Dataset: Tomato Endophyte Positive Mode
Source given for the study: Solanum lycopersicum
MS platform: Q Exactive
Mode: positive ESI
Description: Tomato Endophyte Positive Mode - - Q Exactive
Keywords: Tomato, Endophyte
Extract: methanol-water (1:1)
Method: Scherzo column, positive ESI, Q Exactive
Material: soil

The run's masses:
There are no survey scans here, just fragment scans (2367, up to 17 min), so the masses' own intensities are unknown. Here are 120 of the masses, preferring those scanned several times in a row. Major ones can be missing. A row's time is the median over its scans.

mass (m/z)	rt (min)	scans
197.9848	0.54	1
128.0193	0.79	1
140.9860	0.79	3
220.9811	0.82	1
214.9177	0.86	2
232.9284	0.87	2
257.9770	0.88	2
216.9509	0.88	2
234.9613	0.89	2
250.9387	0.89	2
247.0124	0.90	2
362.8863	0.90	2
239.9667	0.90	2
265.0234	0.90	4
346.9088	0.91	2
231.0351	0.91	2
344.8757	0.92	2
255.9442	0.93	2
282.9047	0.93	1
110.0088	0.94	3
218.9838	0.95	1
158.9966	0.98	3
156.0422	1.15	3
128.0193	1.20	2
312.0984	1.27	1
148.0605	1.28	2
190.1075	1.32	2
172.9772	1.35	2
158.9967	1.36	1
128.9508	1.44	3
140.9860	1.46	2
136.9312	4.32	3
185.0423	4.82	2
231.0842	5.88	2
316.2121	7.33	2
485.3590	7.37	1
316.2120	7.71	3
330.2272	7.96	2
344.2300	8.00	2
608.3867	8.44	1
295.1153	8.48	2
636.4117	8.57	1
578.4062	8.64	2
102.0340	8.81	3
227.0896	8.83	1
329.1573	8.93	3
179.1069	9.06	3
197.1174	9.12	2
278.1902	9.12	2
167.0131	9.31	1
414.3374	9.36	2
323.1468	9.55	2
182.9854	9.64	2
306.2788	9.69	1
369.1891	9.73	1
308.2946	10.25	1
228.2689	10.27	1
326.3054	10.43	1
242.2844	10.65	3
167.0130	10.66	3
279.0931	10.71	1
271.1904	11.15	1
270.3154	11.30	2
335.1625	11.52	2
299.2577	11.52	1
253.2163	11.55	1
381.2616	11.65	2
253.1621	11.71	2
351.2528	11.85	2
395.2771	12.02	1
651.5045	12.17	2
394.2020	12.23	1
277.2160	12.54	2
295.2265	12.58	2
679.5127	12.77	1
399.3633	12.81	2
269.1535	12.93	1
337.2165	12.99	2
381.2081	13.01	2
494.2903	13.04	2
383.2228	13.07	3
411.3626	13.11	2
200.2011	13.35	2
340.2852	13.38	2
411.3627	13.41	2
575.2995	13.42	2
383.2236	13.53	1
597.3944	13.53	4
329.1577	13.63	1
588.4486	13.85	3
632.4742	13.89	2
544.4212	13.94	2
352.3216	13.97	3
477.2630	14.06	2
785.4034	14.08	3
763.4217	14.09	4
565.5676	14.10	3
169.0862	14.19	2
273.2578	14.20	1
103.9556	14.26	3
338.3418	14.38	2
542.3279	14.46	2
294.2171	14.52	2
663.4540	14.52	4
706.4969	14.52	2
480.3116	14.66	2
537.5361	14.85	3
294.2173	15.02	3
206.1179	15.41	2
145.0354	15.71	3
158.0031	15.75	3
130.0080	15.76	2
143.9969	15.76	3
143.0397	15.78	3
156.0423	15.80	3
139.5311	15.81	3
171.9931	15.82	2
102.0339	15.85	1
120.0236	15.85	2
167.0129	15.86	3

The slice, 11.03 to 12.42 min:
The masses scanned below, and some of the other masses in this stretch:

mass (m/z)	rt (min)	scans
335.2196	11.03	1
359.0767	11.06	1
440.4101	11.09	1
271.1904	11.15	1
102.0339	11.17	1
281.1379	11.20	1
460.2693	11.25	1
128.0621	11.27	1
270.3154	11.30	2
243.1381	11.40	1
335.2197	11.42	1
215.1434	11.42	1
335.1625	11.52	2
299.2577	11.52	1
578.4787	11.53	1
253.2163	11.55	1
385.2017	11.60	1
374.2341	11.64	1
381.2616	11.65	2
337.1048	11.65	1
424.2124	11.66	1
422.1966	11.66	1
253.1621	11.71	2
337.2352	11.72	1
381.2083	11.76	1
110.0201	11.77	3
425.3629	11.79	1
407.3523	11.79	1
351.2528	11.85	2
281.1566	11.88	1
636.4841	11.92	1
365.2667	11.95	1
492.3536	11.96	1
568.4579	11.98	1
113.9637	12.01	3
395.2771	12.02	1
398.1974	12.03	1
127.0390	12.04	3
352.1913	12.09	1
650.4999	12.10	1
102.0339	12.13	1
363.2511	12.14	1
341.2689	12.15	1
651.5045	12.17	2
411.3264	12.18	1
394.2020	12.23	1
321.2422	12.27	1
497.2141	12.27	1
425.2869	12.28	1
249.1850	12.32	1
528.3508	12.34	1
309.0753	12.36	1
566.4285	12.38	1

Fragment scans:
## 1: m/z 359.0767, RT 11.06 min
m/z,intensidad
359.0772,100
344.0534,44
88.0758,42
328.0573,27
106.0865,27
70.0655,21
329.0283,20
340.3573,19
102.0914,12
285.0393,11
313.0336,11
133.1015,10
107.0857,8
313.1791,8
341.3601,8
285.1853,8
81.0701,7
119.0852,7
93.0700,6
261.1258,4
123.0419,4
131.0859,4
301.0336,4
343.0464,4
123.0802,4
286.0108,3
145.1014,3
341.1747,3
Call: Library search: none. No confident formula. By mass alone: 145.1014 C11H13+, 133.1015 C10H13+, 131.0859 C10H11+, 119.0852 C9H11+, 107.0857 C8H11+, 106.0865 C4H12NO2+, 93.0700 C7H9+, 88.0758 C4H10NO+, 81.0701 C6H9+, 70.0655 C4H8N+.

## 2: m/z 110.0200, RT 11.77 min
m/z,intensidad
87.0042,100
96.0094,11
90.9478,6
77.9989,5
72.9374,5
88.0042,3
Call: Reads as inorganic or metal-containing ion. Estimated probability 0.92.

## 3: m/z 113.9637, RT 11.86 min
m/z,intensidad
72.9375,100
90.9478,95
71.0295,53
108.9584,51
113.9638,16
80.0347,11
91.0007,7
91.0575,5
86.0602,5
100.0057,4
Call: Probably not a sample metabolite as such: iron adduct ion, FeC2H4NO+. Estimated probability 0.97.

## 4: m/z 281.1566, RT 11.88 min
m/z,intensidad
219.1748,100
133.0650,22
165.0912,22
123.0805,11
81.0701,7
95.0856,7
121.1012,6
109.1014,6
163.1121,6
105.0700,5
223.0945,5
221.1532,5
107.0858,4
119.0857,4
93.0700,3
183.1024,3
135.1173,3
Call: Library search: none. Formula candidates: C16H25O2S+ 0.69. Under C16H25O2S+: fragment formulas: 221.1532 C14H21O2+, 219.1748 C15H23O+, 165.0912 C10H13O2+, 163.1121 C11H15O+, 133.0650 C9H9O+, 123.0805 C8H11O+, 121.1012 C9H13+, 109.1014 C8H13+, 107.0858 C8H11+, 105.0700 C8H9+, 95.0856 C7H11+, 81.0701 C6H9+.

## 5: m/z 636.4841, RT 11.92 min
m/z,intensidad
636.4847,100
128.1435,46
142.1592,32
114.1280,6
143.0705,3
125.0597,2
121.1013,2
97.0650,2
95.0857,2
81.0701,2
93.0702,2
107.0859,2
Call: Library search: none. Formula candidates: C37H66NO7+ 0.84. Under C37H66NO7+: peaks explained: 143.0705 C7H11O3+, 142.1592 C9H20N+, 128.1435 C8H18N+, 125.0597 C7H9O2+, 121.1013 C9H13+, 114.1280 C7H16N+, 97.0650 C6H9O+, 95.0857 C7H11+, 81.0701 C6H9+.

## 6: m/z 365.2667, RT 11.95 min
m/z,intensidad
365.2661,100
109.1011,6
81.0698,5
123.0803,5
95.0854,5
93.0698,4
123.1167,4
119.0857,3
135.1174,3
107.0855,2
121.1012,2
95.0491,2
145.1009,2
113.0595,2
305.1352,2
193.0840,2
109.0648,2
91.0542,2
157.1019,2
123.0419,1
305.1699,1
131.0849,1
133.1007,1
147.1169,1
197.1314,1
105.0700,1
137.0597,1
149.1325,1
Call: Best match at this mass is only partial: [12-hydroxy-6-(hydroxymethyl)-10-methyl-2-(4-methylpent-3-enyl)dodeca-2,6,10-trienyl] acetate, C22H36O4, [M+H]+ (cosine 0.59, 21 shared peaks). Formula candidates: C20H38NaO4+ 0.21; C20H36F3O2+ 0.10. By mass alone: 157.1019 C12H13+, 149.1325 C11H17+, 147.1169 C11H15+, 145.1009 C11H13+, 135.1174 C10H15+, 133.1007 C10H13+, 131.0849 C10H11+, 123.1167 C9H15+, 121.1012 C9H13+, 119.0857 C9H11+, 109.1011 C8H13+, 107.0855 C8H11+, 105.0700 C8H9+, 95.0854 C7H11+, 93.0698 C7H9+, 91.0542 C7H7+, 81.0698 C6H9+.

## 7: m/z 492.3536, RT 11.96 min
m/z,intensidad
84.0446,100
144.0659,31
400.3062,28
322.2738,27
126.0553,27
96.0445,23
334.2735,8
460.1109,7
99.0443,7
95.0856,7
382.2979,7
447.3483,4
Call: Likely formula C25H49NO8 ([M+H]+, ion C25H50NO8+). Estimated probability 0.80.
Candidates for C25H49NO8 [M+H]+, with the chance of each:
- 17% CCCCCCCCCCCCCCCC(=O)NC1C(OCC(O)CO)OC(CO)C(O)C1O (in silico)
- 83% none of these
Peaks:
- 84.0446 = C4H6NO+
- 95.0856 = C7H11+
- 96.0445 = C5H6NO+
- 99.0443 = C5H7O2+
- 126.0553 = C6H8NO2+
- 144.0659 = C6H10NO3+
- 400.3062 = C22H42NO5+

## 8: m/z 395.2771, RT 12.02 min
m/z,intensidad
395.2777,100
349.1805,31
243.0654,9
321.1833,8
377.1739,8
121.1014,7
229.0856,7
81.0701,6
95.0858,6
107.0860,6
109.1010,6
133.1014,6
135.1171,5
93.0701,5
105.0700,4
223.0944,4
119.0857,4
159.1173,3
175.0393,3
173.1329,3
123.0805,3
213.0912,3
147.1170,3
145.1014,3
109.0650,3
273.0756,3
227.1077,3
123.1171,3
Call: Ion formula probably C23H39O5+. A better scan would help confirm this. Estimated probability 0.54.
Peaks:
- 81.0701 = C6H9+
- 93.0701 = C7H9+
- 95.0858 = C7H11+
- 105.0700 = C8H9+
- 107.0860 = C8H11+
- 109.0650 = C7H9O+
- 109.1010 = C8H13+
- 119.0857 = C9H11+
- 121.1014 = C9H13+
- 123.0805 = C8H11O+
- 123.1171 = C9H15+
- 133.1014 = C10H13+
- 135.1171 = C10H15+
- 145.1014 = C11H13+
- 147.1170 = C11H15+
- 159.1173 = C12H15+
- 173.1329 = C13H17+
- 175.0393 = C10H7O3+
- 213.0912 = C14H13O2+
- 395.2777 = C23H39O5+ precursor

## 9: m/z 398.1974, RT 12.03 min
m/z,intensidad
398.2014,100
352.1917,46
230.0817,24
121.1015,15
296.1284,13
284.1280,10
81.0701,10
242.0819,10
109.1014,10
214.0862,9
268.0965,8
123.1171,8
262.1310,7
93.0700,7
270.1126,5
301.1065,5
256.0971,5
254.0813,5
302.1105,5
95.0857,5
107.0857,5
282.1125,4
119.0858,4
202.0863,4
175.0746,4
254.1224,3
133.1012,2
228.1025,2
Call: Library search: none. Formula candidates: C23H28NO5+ 0.86. Under C23H28NO5+: peaks explained: 352.1917 C22H26NO3+, 301.1065 C17H17O5+, 296.1284 C18H18NO3+, 284.1280 C17H18NO3+, 282.1125 C17H16NO3+, 270.1126 C16H16NO3+, 268.0965 C16H14NO3+, 256.0971 C15H14NO3+, 254.0813 C15H12NO3+, 242.0819 C14H12NO3+, 230.0817 C13H12NO3+, 228.1025 C14H14NO2+, 214.0862 C13H12NO2+, 202.0863 C12H12NO2+, 133.1012 C10H13+, 123.1171 C9H15+, 121.1015 C9H13+, 119.0858 C9H11+, 109.1014 C8H13+, 107.0857 C8H11+, 95.0857 C7H11+, 93.0700 C7H9+, 81.0701 C6H9+. Losses from the precursor: CH2O2 to 352.1917.

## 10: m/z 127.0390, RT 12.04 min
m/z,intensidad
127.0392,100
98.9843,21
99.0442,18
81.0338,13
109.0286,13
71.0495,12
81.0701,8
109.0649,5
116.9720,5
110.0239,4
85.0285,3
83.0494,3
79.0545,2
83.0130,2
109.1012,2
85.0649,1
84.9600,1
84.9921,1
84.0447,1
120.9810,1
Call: Composition C6H7O3+; not identified further. Estimated probability 1.00.
Peaks:
- 71.0495 = C4H7O+
- 81.0338 = C5H5O+
- 83.0130 = C4H3O2+
- 83.0494 = C5H7O+
- 84.9921 = C3HO3+
- 85.0285 = C4H5O2+
- 99.0442 = C5H7O2+
- 109.0286 = C6H5O2+
- 127.0392 = C6H7O3+ precursor

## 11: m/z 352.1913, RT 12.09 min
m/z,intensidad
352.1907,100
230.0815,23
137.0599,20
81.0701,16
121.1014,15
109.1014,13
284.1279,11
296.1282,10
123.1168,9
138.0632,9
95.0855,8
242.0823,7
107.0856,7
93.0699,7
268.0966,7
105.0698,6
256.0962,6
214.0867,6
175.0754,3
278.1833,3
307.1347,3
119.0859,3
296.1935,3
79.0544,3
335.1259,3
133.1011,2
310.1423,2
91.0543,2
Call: Reads as metal adduct ion. Estimated probability 0.61.

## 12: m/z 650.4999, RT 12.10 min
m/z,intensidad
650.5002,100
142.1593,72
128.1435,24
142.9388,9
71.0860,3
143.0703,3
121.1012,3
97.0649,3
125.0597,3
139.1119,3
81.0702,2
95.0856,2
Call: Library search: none. Formula candidates: C38H68NO7+ 0.77. If right, neutral C38H67NO7, [M+H]+. Under C38H68NO7+: assigned ions: 143.0703 C7H11O3+, 142.1593 C9H20N+, 128.1435 C8H18N+, 125.0597 C7H9O2+, 121.1012 C9H13+, 97.0649 C6H9O+, 71.0860 C5H11+.

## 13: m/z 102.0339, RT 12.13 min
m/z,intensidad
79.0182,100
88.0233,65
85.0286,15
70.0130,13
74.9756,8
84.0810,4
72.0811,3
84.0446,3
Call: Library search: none. No confident formula.

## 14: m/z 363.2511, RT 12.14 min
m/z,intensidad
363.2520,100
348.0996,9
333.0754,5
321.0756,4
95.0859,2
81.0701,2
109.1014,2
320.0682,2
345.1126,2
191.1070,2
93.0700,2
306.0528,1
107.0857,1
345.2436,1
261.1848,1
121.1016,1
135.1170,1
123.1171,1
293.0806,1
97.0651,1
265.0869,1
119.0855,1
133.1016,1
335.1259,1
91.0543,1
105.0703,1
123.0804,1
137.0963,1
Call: Ion formula probably C22H35O4+. A better scan would help confirm this.

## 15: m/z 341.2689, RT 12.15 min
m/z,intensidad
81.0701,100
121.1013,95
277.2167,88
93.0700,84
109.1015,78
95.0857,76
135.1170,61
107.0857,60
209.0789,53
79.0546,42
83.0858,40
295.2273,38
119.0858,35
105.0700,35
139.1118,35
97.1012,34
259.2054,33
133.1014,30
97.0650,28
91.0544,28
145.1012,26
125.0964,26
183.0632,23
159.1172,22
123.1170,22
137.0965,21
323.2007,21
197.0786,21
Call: Tentatively the lipid FA 18:2;O2 ethyl ester (C20H36O4, [M+H]+). Estimated probability 0.50.
Peaks:
- 79.0546 = C6H7+
- 81.0701 = C6H9+
- 83.0858 = C6H11+
- 91.0544 = C7H7+
- 93.0700 = C7H9+
- 95.0857 = C7H11+
- 97.0650 = C6H9O+
- 97.1012 = C7H13+
- 105.0700 = C8H9+
- 107.0857 = C8H11+
- 109.1015 = C8H13+
- 119.0858 = C9H11+
- 121.1013 = C9H13+
- 123.1170 = C9H15+
- 125.0964 = C8H13O+
- 133.1014 = C10H13+
- 135.1170 = C10H15+
- 137.0965 = C9H13O+
- 139.1118 = C9H15O+
- 145.1012 = C11H13+
- 159.1172 = C12H15+
- 259.2054 = C18H27O+
- 277.2167 = C18H29O2+
- 295.2273 = C18H31O3+

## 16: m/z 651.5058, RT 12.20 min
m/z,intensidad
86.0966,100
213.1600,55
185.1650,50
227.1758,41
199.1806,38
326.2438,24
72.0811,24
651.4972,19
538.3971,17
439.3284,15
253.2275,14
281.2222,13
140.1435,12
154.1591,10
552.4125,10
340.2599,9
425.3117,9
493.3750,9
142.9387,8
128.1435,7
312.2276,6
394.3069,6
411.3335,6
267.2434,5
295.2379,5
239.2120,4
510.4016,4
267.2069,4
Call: Ion formula probably C36H67N4O6+. Estimated probability 0.53.
Peaks:
- 72.0811 = C4H10N+
- 86.0966 = C5H12N+
- 128.1435 = C8H18N+
- 140.1435 = C9H18N+
- 154.1591 = C10H20N+
- 185.1650 = C10H21N2O+
- 199.1806 = C11H23N2O+
- 213.1600 = C11H21N2O2+
- 227.1758 = C12H23N2O2+
- 239.2120 = C14H27N2O+
- 253.2275 = C15H29N2O+
- 267.2069 = C15H27N2O2+
- 267.2434 = C16H31N2O+
- 281.2222 = C16H29N2O2+
- 295.2379 = C17H31N2O2+
- 312.2276 = C16H30N3O3+
- 326.2438 = C17H32N3O3+
- 340.2599 = C18H34N3O3+
- 394.3069 = C22H40N3O3+
- 411.3335 = C22H43N4O3+
- 425.3117 = C22H41N4O4+
- 439.3284 = C23H43N4O4+
- 493.3750 = C27H49N4O4+
- 538.3971 = C30H54N2O6+•

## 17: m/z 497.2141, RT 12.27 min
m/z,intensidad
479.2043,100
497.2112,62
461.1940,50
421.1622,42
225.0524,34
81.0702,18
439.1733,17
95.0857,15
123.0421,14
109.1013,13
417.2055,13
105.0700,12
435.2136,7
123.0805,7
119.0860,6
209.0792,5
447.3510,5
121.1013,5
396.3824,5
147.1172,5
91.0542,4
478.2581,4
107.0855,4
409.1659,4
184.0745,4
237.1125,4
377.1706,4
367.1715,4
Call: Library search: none. Formula candidates: C26H34NaO8+ 0.77. If right, neutral C26H34O8, [M+Na]+. Under C26H34NaO8+: assigned ions: 479.2043 C26H32NaO7+, 435.2136 C25H32NaO5+, 421.1622 C23H26NaO6+, 417.2055 C25H30NaO4+, 409.1659 C24H25O6+, 237.1125 C13H17O4+, 225.0524 C12H10NaO3+, 209.0792 C9H14NaO4+, 147.1172 C11H15+, 123.0805 C8H11O+, 123.0421 C5H8NaO2+, 121.1013 C9H13+, 119.0860 C9H11+, 109.1013 C8H13+, 107.0855 C8H11+, 105.0700 C8H9+, 95.0857 C7H11+, 91.0542 C7H7+, 81.0702 C6H9+. Losses from the precursor: H2O to 479.2043, 2 H2O to 461.1940.

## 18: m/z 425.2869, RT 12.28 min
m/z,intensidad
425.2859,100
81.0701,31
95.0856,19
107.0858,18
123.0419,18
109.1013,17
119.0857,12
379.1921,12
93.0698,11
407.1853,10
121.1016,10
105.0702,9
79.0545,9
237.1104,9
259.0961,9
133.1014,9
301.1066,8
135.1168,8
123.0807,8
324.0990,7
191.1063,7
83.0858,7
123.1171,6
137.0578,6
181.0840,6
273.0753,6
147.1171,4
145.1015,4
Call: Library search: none. No confident formula. By mass alone: 147.1171 C11H15+, 145.1015 C11H13+, 135.1168 C10H15+, 133.1014 C10H13+, 123.1171 C9H15+, 123.0807 C8H11O+, 121.1016 C9H13+, 119.0857 C9H11+, 109.1013 C8H13+, 107.0858 C8H11+, 105.0702 C8H9+, 95.0856 C7H11+, 93.0698 C7H9+, 83.0858 C6H11+, 81.0701 C6H9+, 79.0545 C6H7+.

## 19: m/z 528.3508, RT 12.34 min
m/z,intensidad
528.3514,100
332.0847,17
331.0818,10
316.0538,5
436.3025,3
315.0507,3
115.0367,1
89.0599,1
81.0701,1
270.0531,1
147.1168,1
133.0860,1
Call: Composition C26H51NNaO8+; not identified further. Another ion of the same compound would help confirm this.

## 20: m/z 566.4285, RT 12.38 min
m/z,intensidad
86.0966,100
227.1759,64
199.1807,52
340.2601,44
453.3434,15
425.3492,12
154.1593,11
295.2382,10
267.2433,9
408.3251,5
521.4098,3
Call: Likely formula C30H55N5O5 ([M+H]+, ion C30H56N5O5+). Estimated probability 0.96. Class: Carboxylic acids and derivatives.
Candidates for C30H55N5O5 [M+H]+, with the chance of each:
- 19% CC(C)CC1NC(=O)C(CC(C)C)NC(=O)C(CC(C)C)NC(=O)C(CC(C)C)NC(=O)C(CC(C)C)NC1=O
- 13% Viscumamide, CCC(C)C1NC(=O)C(CC(C)C)NC(=O)C(C(C)CC)NC(=O)C(CC(C)C)NC(=O)C(CC(C)C)NC1=O
- 7% Clavatustide C, CCC(C)C1NC(=O)C(CC(C)C)NC(=O)C(CC(C)C)NC(=O)C(CC(C)C)NC(=O)C(C(C)CC)NC1=O
- 7% Cyclo-(L-Ile-Leu-Leu-Leu-Leu), CCC(C)C1NC(=O)C(CC(C)C)NC(=O)C(CC(C)C)NC(=O)C(CC(C)C)NC(=O)C(CC(C)C)NC1=O
- 54% none of these
Peaks:
- 86.0966 = C5H12N+
- 154.1593 = C10H20N+
- 199.1807 = C11H23N2O+
- 227.1759 = C12H23N2O2+
- 267.2433 = C16H31N2O+
- 295.2382 = C17H31N2O2+
- 340.2601 = C18H34N3O3+
- 408.3251 = C28H42NO+
- 425.3492 = C23H45N4O3+
- 453.3434 = C24H45N4O4+

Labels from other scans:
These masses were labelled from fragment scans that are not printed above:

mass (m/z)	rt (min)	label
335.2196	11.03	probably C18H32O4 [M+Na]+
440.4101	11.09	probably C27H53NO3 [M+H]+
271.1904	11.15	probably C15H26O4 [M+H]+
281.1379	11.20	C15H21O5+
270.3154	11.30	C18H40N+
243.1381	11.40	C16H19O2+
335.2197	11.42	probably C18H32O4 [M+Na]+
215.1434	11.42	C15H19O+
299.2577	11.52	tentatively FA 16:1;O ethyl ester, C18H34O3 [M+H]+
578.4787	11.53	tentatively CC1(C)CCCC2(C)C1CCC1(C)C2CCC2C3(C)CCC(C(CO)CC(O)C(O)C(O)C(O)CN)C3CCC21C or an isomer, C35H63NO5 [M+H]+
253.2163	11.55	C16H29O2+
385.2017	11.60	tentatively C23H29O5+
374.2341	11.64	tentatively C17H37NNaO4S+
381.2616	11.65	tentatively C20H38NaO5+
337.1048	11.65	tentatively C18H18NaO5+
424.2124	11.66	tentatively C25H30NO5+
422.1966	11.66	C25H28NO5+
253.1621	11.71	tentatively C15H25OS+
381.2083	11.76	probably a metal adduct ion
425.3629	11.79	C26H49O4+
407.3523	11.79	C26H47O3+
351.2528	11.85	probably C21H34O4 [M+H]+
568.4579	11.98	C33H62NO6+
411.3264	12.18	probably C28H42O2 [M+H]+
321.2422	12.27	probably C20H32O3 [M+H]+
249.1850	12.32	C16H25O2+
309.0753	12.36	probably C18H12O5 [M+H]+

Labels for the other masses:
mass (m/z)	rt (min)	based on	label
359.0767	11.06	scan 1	unknown
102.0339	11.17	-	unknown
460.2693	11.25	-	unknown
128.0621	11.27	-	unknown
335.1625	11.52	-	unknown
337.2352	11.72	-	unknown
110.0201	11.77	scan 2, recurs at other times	probably an inorganic or metal-containing ion (perhaps background, or a peak's tail)
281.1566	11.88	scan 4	unknown
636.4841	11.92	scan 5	unknown
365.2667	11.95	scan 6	unknown
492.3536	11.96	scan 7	probably C25H49NO8 [M+H]+
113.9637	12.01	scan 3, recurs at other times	probably an iron adduct ion (perhaps background, or a peak's tail)
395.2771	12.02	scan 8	tentatively C23H39O5+
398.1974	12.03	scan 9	unknown
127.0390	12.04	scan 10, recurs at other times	C6H7O3+ (perhaps background, or a peak's tail)
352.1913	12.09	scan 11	probably a metal adduct ion
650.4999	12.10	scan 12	unknown
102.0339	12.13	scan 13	unknown
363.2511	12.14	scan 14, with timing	tentatively C22H35O4+, though it may just be [M+Na]+ of the molecule that gives 341.2689 (tentatively FA 18:2;O2 ethyl ester)
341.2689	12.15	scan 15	tentatively FA 18:2;O2 ethyl ester, C20H36O4 [M+H]+
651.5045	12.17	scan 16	tentatively C36H67N4O6+
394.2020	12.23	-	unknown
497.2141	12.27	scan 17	unknown
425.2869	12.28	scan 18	unknown
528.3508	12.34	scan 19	probably C26H51NNaO8+
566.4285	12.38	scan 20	probably C30H55N5O5 [M+H]+